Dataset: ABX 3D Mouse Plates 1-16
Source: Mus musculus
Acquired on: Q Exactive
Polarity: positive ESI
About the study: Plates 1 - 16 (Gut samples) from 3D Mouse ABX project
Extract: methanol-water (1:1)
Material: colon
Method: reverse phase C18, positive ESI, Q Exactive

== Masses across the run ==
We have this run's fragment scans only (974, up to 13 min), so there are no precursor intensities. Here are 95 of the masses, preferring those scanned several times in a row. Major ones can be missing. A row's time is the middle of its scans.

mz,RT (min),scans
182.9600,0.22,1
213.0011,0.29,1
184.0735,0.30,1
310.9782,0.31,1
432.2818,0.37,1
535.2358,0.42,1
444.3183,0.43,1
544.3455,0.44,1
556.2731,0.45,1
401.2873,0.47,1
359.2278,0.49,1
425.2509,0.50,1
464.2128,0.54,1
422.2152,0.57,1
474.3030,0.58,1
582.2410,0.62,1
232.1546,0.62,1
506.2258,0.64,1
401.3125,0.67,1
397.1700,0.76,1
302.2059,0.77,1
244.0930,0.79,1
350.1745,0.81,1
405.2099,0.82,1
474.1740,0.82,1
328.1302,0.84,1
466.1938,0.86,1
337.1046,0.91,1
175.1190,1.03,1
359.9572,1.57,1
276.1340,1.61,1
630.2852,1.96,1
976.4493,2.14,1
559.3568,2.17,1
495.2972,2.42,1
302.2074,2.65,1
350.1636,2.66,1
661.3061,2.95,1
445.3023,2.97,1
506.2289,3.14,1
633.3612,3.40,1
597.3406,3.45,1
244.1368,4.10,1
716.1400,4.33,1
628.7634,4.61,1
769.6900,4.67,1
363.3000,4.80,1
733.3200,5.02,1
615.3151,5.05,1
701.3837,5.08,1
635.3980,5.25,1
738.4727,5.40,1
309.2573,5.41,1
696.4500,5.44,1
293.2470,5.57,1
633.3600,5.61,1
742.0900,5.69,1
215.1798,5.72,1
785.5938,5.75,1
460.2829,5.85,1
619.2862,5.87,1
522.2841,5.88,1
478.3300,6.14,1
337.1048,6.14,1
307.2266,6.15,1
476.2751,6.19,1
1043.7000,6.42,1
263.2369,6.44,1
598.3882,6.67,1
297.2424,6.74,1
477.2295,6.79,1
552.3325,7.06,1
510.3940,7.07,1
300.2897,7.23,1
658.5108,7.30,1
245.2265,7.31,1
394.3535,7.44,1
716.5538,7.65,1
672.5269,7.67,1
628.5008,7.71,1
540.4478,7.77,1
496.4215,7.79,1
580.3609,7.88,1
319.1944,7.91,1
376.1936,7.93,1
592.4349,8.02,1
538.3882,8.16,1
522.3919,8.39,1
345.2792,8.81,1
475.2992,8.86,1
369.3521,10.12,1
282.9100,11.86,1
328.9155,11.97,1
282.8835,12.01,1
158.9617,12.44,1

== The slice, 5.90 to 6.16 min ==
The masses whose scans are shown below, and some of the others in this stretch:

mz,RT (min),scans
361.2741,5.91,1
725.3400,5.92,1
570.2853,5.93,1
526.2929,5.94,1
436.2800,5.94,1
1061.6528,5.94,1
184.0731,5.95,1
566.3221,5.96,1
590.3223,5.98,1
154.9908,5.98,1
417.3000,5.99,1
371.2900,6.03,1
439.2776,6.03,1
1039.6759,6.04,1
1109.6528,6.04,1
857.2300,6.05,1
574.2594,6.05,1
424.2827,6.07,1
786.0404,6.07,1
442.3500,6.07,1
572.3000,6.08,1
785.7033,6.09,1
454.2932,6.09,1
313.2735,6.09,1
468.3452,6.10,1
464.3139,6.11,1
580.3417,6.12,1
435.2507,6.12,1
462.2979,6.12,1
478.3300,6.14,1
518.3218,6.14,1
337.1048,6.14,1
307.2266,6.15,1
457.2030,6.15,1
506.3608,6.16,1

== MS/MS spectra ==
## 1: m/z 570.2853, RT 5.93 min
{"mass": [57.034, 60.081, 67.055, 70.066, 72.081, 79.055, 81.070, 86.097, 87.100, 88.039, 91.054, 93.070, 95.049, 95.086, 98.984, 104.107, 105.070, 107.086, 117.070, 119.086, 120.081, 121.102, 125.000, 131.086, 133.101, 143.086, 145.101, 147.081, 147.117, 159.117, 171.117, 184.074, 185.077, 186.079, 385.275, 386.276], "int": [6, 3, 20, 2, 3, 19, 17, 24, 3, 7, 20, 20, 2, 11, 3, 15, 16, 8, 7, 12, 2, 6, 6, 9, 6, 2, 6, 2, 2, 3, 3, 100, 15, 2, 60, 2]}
Best ion formula, uncertain: C28H45NO9P+. This scan alone may not settle the call.
Assigned peaks:
  57.034 = C3H5O+
  67.055 = C5H7+
  79.055 = C6H7+
  81.070 = C6H9+
  86.097 = C5H12N+
  88.039 = C3H6NO2+
  91.054 = C7H7+
  93.070 = C7H9+
  95.086 = C7H11+
  104.107 = C5H14NO+
  105.070 = C8H9+
  107.086 = C8H11+
  117.070 = C9H9+
  119.086 = C9H11+
  121.102 = C9H13+
  125.000 = C2H6O4P+
  131.086 = C10H11+
  133.101 = C10H13+
  145.101 = C11H13+
  184.074 = C5H15NO4P+
  385.275 = C25H37O3+

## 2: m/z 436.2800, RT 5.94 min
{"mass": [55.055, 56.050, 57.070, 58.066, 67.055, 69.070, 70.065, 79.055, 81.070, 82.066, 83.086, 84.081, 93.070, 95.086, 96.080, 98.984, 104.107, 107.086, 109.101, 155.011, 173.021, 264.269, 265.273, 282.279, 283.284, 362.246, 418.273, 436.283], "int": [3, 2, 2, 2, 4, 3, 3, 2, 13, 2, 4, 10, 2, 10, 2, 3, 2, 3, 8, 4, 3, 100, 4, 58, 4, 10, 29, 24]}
Likely the lipid LPE O-16:2 (C21H42NO6P, [M+H]+).
Assigned peaks:
  67.055 = C5H7+
  81.070 = C6H9+
  83.086 = C6H11+
  84.081 = C5H10N+
  95.086 = C7H11+
  109.101 = C8H13+
  264.269 = C18H34N+
  282.279 = C18H36NO+
  362.246 = C18H37NO4P+ (C3H6O2 lost)
  418.273 = C21H41NO5P+ (H2O lost)
  436.283 = C21H43NO6P+ (precursor)

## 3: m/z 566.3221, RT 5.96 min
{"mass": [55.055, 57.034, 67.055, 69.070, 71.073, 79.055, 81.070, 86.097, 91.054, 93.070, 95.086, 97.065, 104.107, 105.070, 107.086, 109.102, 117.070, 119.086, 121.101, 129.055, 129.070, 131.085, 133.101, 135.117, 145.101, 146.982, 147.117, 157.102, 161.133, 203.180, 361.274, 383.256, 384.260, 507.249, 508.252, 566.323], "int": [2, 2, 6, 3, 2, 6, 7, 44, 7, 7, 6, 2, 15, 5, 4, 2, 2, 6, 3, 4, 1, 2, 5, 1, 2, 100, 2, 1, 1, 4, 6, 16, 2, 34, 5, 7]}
C28H50NNaO7P+; most likely C28H50NO7P as [M+Na]+. No structure assigned.
Assigned peaks:
  67.055 = C5H7+
  79.055 = C6H7+
  81.070 = C6H9+
  86.097 = C5H12N+
  91.054 = C7H7+
  93.070 = C7H9+
  95.086 = C7H11+
  104.107 = C5H14NO+
  105.070 = C8H9+
  107.086 = C8H11+
  119.086 = C9H11+
  129.055 = C6H9O3+
  133.101 = C10H13+
  146.982 = C2H5NaO4P+
  361.274 = C23H37O3+
  507.249 = C25H41NaO7P+ (C3H9N lost)
  566.323 = C28H50NNaO7P+ (precursor)

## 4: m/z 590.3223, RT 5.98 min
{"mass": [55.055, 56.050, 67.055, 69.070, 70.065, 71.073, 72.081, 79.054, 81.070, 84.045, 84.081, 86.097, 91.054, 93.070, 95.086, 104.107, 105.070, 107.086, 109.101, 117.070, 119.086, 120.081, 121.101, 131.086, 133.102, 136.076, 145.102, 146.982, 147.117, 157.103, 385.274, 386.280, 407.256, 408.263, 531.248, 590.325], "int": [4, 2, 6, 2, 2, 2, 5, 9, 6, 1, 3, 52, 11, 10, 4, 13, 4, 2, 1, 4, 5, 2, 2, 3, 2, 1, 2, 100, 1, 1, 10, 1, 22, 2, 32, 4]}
A weak lead: LPC 22:6, C30H50NO7P, [M+Na]+.
Assigned peaks:
  67.055 = C5H7+
  72.081 = C4H10N+
  79.054 = C6H7+
  81.070 = C6H9+
  86.097 = C5H12N+
  91.054 = C7H7+
  93.070 = C7H9+
  104.107 = C5H14NO+
  105.070 = C8H9+
  117.070 = C9H9+
  119.086 = C9H11+
  146.982 = C2H5NaO4P+
  385.274 = C25H37O3+
  531.248 = C27H41NaO7P+ (C3H9N lost)
  590.325 = C30H50NNaO7P+ (precursor)

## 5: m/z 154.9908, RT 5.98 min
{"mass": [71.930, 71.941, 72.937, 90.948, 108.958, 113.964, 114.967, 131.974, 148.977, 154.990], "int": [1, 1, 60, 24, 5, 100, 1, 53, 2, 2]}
Reads as inorganic or metal-containing ion.

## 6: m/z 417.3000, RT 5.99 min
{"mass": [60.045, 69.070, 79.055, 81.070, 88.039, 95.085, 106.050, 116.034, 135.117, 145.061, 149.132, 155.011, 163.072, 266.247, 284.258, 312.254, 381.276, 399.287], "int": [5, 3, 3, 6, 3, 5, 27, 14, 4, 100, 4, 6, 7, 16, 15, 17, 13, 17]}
Low-mass fragments fit 145.061 C5H9N2O3+, 116.034 C4H6NO3+, 106.050 C3H8NO3+, 95.085 C7H11+, 81.070 C6H9+, 60.045 C2H6NO+. No confident formula. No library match.

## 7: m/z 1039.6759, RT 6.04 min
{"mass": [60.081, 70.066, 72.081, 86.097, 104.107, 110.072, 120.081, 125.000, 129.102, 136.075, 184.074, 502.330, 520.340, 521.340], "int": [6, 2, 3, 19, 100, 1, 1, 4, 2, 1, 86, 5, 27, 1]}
Best ion formula, uncertain: C52H101N2O14P2+.
Assigned peaks:
  60.081 = C3H10N+
  86.097 = C5H12N+
  104.107 = C5H14NO+
  184.074 = C5H15NO4P+
  502.330 = C26H49NO6P+

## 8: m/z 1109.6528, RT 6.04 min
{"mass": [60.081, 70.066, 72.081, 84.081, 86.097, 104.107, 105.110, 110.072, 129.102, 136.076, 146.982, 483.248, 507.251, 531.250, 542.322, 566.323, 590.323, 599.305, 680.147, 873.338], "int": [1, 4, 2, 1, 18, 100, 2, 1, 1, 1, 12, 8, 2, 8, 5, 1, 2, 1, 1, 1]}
Best ion formula, uncertain: C56H100N2NaO14P2+.
Assigned peaks:
  86.097 = C5H12N+
  104.107 = C5H14NO+
  146.982 = C2H5NaO4P+

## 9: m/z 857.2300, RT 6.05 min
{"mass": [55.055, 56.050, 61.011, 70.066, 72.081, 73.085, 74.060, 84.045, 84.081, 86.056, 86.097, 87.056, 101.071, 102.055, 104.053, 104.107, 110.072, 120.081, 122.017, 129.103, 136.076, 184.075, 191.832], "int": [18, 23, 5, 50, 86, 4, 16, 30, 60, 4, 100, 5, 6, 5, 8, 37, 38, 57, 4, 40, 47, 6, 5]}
Low-mass fragments fit 136.076 C8H10NO+, 129.103 C6H13N2O+, 120.081 C8H10N+, 110.072 C5H8N3+, 104.107 C5H14NO+, 101.071 C4H9N2O+, 86.097 C5H12N+, 84.081 C5H10N+, 84.045 C4H6NO+, 74.060 C3H8NO+, 72.081 C4H10N+, 70.066 C4H8N+, 56.050 C3H6N+, 55.055 C4H7+. No confident formula. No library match.

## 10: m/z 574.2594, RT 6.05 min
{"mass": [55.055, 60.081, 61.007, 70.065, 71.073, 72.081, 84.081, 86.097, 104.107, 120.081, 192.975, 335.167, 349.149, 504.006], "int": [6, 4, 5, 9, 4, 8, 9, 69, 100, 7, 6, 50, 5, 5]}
Tentative formulas, best first: C37H36NO5+ 0.68. Assuming C37H36NO5+: peaks explained: 120.081 C8H10N+, 104.107 C5H14NO+, 86.097 C5H12N+, 84.081 C5H10N+, 72.081 C4H10N+, 70.065 C4H8N+, 60.081 C3H10N+, 55.055 C4H7+. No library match.

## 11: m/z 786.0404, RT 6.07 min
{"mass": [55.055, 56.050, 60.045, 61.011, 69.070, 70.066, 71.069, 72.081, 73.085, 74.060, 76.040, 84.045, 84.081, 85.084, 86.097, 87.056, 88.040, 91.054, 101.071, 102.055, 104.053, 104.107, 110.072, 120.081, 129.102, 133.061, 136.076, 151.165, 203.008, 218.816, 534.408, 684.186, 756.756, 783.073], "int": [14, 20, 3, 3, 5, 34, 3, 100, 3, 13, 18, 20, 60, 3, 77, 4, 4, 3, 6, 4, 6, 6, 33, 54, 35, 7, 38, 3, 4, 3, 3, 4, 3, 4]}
Low-mass fragments fit 136.076 C8H10NO+, 129.102 C6H13N2O+, 120.081 C8H10N+, 110.072 C5H8N3+, 104.107 C5H14NO+, 101.071 C4H9N2O+, 86.097 C5H12N+, 84.081 C5H10N+, 84.045 C4H6NO+, 76.040 C2H6NO2+, 74.060 C3H8NO+, 72.081 C4H10N+, 70.066 C4H8N+, 56.050 C3H6N+, 55.055 C4H7+. No confident formula. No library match.

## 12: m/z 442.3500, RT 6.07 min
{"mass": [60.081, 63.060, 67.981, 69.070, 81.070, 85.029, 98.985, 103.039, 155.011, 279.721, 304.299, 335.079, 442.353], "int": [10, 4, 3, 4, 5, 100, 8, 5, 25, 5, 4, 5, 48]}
Low-mass fragments fit 85.029 C4H5O2+, 60.081 C3H10N+. No confident formula. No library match.

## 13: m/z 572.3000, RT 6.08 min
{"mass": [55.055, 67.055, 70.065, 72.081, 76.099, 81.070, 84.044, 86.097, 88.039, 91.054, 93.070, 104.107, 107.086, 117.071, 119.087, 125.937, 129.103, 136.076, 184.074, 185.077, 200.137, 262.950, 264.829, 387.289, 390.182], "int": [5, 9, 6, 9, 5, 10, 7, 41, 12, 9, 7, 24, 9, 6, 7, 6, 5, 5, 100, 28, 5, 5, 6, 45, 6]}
A weak lead: LPS 22:5, C28H46NO9P, [M+H]+.
Assigned peaks:
  55.055 = C4H7+
  67.055 = C5H7+
  70.065 = C4H8N+
  72.081 = C4H10N+
  81.070 = C6H9+
  84.044 = C4H6NO+
  86.097 = C5H12N+
  88.039 = C3H6NO2+
  91.054 = C7H7+
  93.070 = C7H9+
  104.107 = C5H14NO+
  107.086 = C8H11+
  117.071 = C9H9+
  119.087 = C9H11+
  136.076 = C8H10NO+
  184.074 = C5H15NO4P+
  387.289 = C25H39O3+

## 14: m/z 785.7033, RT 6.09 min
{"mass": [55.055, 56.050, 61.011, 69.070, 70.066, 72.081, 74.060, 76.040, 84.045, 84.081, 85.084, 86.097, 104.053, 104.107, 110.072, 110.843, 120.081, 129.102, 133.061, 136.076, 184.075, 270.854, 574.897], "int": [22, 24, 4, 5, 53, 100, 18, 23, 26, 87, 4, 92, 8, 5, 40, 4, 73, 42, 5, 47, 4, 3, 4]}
Low-mass fragments fit 136.076 C8H10NO+, 129.102 C6H13N2O+, 120.081 C8H10N+, 110.072 C5H8N3+, 104.107 C5H14NO+, 86.097 C5H12N+, 84.081 C5H10N+, 84.045 C4H6NO+, 76.040 C2H6NO2+, 74.060 C3H8NO+, 72.081 C4H10N+, 70.066 C4H8N+, 56.050 C3H6N+, 55.055 C4H7+. No confident formula. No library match.

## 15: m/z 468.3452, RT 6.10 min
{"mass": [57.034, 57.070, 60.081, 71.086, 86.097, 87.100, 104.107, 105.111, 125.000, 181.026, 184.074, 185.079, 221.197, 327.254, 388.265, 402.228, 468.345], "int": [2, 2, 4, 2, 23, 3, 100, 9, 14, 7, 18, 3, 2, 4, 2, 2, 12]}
Likely the lipid LPC O-15:0 (C23H50NO6P, [M+H]+).
Assigned peaks:
  60.081 = C3H10N+
  86.097 = C5H12N+
  104.107 = C5H14NO+
  125.000 = C2H6O4P+
  181.026 = C5H10O5P+
  184.074 = C5H15NO4P+
  468.345 = C23H51NO6P+ (precursor)

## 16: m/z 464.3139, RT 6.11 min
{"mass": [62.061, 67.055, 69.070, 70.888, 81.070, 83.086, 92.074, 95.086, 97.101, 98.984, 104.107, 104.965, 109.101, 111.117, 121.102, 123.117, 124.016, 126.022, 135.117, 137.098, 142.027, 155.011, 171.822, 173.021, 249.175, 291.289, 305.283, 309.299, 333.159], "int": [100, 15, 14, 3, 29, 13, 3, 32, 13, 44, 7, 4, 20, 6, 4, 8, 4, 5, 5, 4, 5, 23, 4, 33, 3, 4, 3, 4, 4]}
A weak lead: LPE O-18:2, C23H46NO6P, [M+H]+.
Assigned peaks:
  62.061 = C2H8NO+
  67.055 = C5H7+
  69.070 = C5H9+
  81.070 = C6H9+
  83.086 = C6H11+
  95.086 = C7H11+
  97.101 = C7H13+
  98.984 = H4O4P+
  104.107 = C5H14NO+
  109.101 = C8H13+
  111.117 = C8H15+
  123.117 = C9H15+
  124.016 = C2H7NO3P+
  135.117 = C10H15+
  142.027 = C2H9NO4P+
  155.011 = C3H8O5P+
  173.021 = C3H10O6P+

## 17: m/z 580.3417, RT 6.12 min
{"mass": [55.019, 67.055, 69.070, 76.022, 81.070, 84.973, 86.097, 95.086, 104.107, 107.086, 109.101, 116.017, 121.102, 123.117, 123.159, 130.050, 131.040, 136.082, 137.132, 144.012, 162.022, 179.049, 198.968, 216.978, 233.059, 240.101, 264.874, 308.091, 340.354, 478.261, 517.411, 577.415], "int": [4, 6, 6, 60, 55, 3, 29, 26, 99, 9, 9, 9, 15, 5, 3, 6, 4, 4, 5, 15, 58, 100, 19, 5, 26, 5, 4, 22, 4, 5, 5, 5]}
Tentatively CC(C)=CCCC(C)=CCCC(C)=CCCC(C)=CCSCC(NC(=O)CCC(N)C(=O)O)C(=O)NCC(=O)O or a related isomer (C30H49N3O6S, [M+H]+).
Assigned peaks:
  55.019 = C3H3O+
  67.055 = C5H7+
  69.070 = C5H9+
  76.022 = C2H6NS+
  81.070 = C6H9+
  86.097 = C5H12N+
  95.086 = C7H11+
  104.107 = C5H14NO+
  107.086 = C8H11+
  109.101 = C8H13+
  116.017 = C4H6NOS+
  121.102 = C9H13+
  123.117 = C9H15+
  130.050 = C5H8NO3+
  137.132 = C10H17+
  144.012 = C5H6NO2S+
  162.022 = C5H8NO3S+
  240.101 = C7H18N3O4S+

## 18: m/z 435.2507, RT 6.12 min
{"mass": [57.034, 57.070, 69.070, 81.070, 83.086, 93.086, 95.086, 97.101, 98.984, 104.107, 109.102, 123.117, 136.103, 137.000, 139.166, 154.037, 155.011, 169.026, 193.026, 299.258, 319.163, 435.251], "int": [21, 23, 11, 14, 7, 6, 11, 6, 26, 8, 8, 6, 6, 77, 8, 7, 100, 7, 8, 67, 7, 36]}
A weak lead: LPG 15:0, C21H43O9P, [M+H-2H2O]+.
Assigned peaks:
  57.034 = C3H5O+
  57.070 = C4H9+
  69.070 = C5H9+
  81.070 = C6H9+
  83.086 = C6H11+
  95.086 = C7H11+
  97.101 = C7H13+
  98.984 = H4O4P+
  109.102 = C8H13+
  123.117 = C9H15+
  137.000 = C3H6O4P+
  155.011 = C3H8O5P+
  169.026 = C4H10O5P+
  193.026 = C6H10O5P+
  299.258 = C18H35O3+
  435.251 = C21H40O7P+ (precursor)

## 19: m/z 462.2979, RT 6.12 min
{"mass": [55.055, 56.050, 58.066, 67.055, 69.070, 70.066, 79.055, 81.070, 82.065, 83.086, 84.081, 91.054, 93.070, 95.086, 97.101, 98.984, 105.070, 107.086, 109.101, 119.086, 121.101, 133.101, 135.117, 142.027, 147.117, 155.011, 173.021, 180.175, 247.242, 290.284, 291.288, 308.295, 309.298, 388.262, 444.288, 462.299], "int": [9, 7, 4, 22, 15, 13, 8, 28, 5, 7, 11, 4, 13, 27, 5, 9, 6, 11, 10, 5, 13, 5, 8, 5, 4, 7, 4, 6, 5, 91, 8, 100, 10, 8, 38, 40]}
Likely the lipid LPE O-18:3 (C23H44NO6P, [M+H]+).
Assigned peaks:
  55.055 = C4H7+
  56.050 = C3H6N+
  58.066 = C3H8N+
  67.055 = C5H7+
  69.070 = C5H9+
  70.066 = C4H8N+
  79.055 = C6H7+
  81.070 = C6H9+
  82.065 = C5H8N+
  83.086 = C6H11+
  84.081 = C5H10N+
  91.054 = C7H7+
  93.070 = C7H9+
  95.086 = C7H11+
  97.101 = C7H13+
  98.984 = H4O4P+
  105.070 = C8H9+
  107.086 = C8H11+
  109.101 = C8H13+
  119.086 = C9H11+
  121.101 = C9H13+
  133.101 = C10H13+
  135.117 = C10H15+
  142.027 = C2H9NO4P+
  147.117 = C11H15+
  155.011 = C3H8O5P+
  173.021 = C3H10O6P+
  180.175 = C12H22N+
  247.242 = C18H31+
  290.284 = C20H36N+
  308.295 = C20H38NO+
  388.262 = C20H39NO4P+ (C3H6O2 lost)
  444.288 = C23H43NO5P+ (H2O lost)
  462.299 = C23H45NO6P+ (precursor)

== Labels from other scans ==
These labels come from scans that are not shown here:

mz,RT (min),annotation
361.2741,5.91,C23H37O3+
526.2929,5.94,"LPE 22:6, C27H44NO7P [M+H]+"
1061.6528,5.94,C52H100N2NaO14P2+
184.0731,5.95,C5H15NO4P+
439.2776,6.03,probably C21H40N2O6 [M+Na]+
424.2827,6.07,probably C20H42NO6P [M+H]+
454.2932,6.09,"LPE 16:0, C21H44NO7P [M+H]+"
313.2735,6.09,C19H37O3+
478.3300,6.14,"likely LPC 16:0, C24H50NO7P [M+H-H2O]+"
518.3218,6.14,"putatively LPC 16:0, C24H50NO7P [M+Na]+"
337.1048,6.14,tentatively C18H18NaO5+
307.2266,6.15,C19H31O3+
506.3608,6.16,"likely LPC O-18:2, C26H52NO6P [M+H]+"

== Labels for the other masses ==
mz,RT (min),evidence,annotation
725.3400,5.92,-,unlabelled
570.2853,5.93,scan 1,tentatively C28H45NO9P+
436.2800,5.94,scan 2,"likely LPE O-16:2, C21H42NO6P [M+H]+"
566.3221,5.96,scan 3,probably C28H50NO7P [M+Na]+
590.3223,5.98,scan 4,"tentatively LPC 22:6, C30H50NO7P [M+Na]+"
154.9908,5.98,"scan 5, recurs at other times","probably an inorganic or metal-containing ion (perhaps background, or a peak's tail)"
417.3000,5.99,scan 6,unlabelled
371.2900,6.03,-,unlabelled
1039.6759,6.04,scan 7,tentatively C52H101N2O14P2+
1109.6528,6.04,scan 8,tentatively C56H100N2NaO14P2+
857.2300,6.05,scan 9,unlabelled
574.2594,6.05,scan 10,unlabelled
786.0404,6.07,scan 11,unlabelled
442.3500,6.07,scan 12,unlabelled
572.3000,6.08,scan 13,"tentatively LPS 22:5, C28H46NO9P [M+H]+"
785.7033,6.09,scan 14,unlabelled
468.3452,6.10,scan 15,"likely LPC O-15:0, C23H50NO6P [M+H]+"
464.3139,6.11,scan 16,"tentatively LPE O-18:2, C23H46NO6P [M+H]+"
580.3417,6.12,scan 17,"tentatively CC(C)=CCCC(C)=CCCC(C)=CCCC(C)=CCSCC(NC(=O)CCC(N)C(=O)O)C(=O)NCC(=O)O or an isomer, C30H49N3O6S [M+H]+"
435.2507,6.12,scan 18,"tentatively LPG 15:0, C21H43O9P [M+H-2H2O]+"
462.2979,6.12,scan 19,"likely LPE O-18:3, C23H44NO6P [M+H]+"
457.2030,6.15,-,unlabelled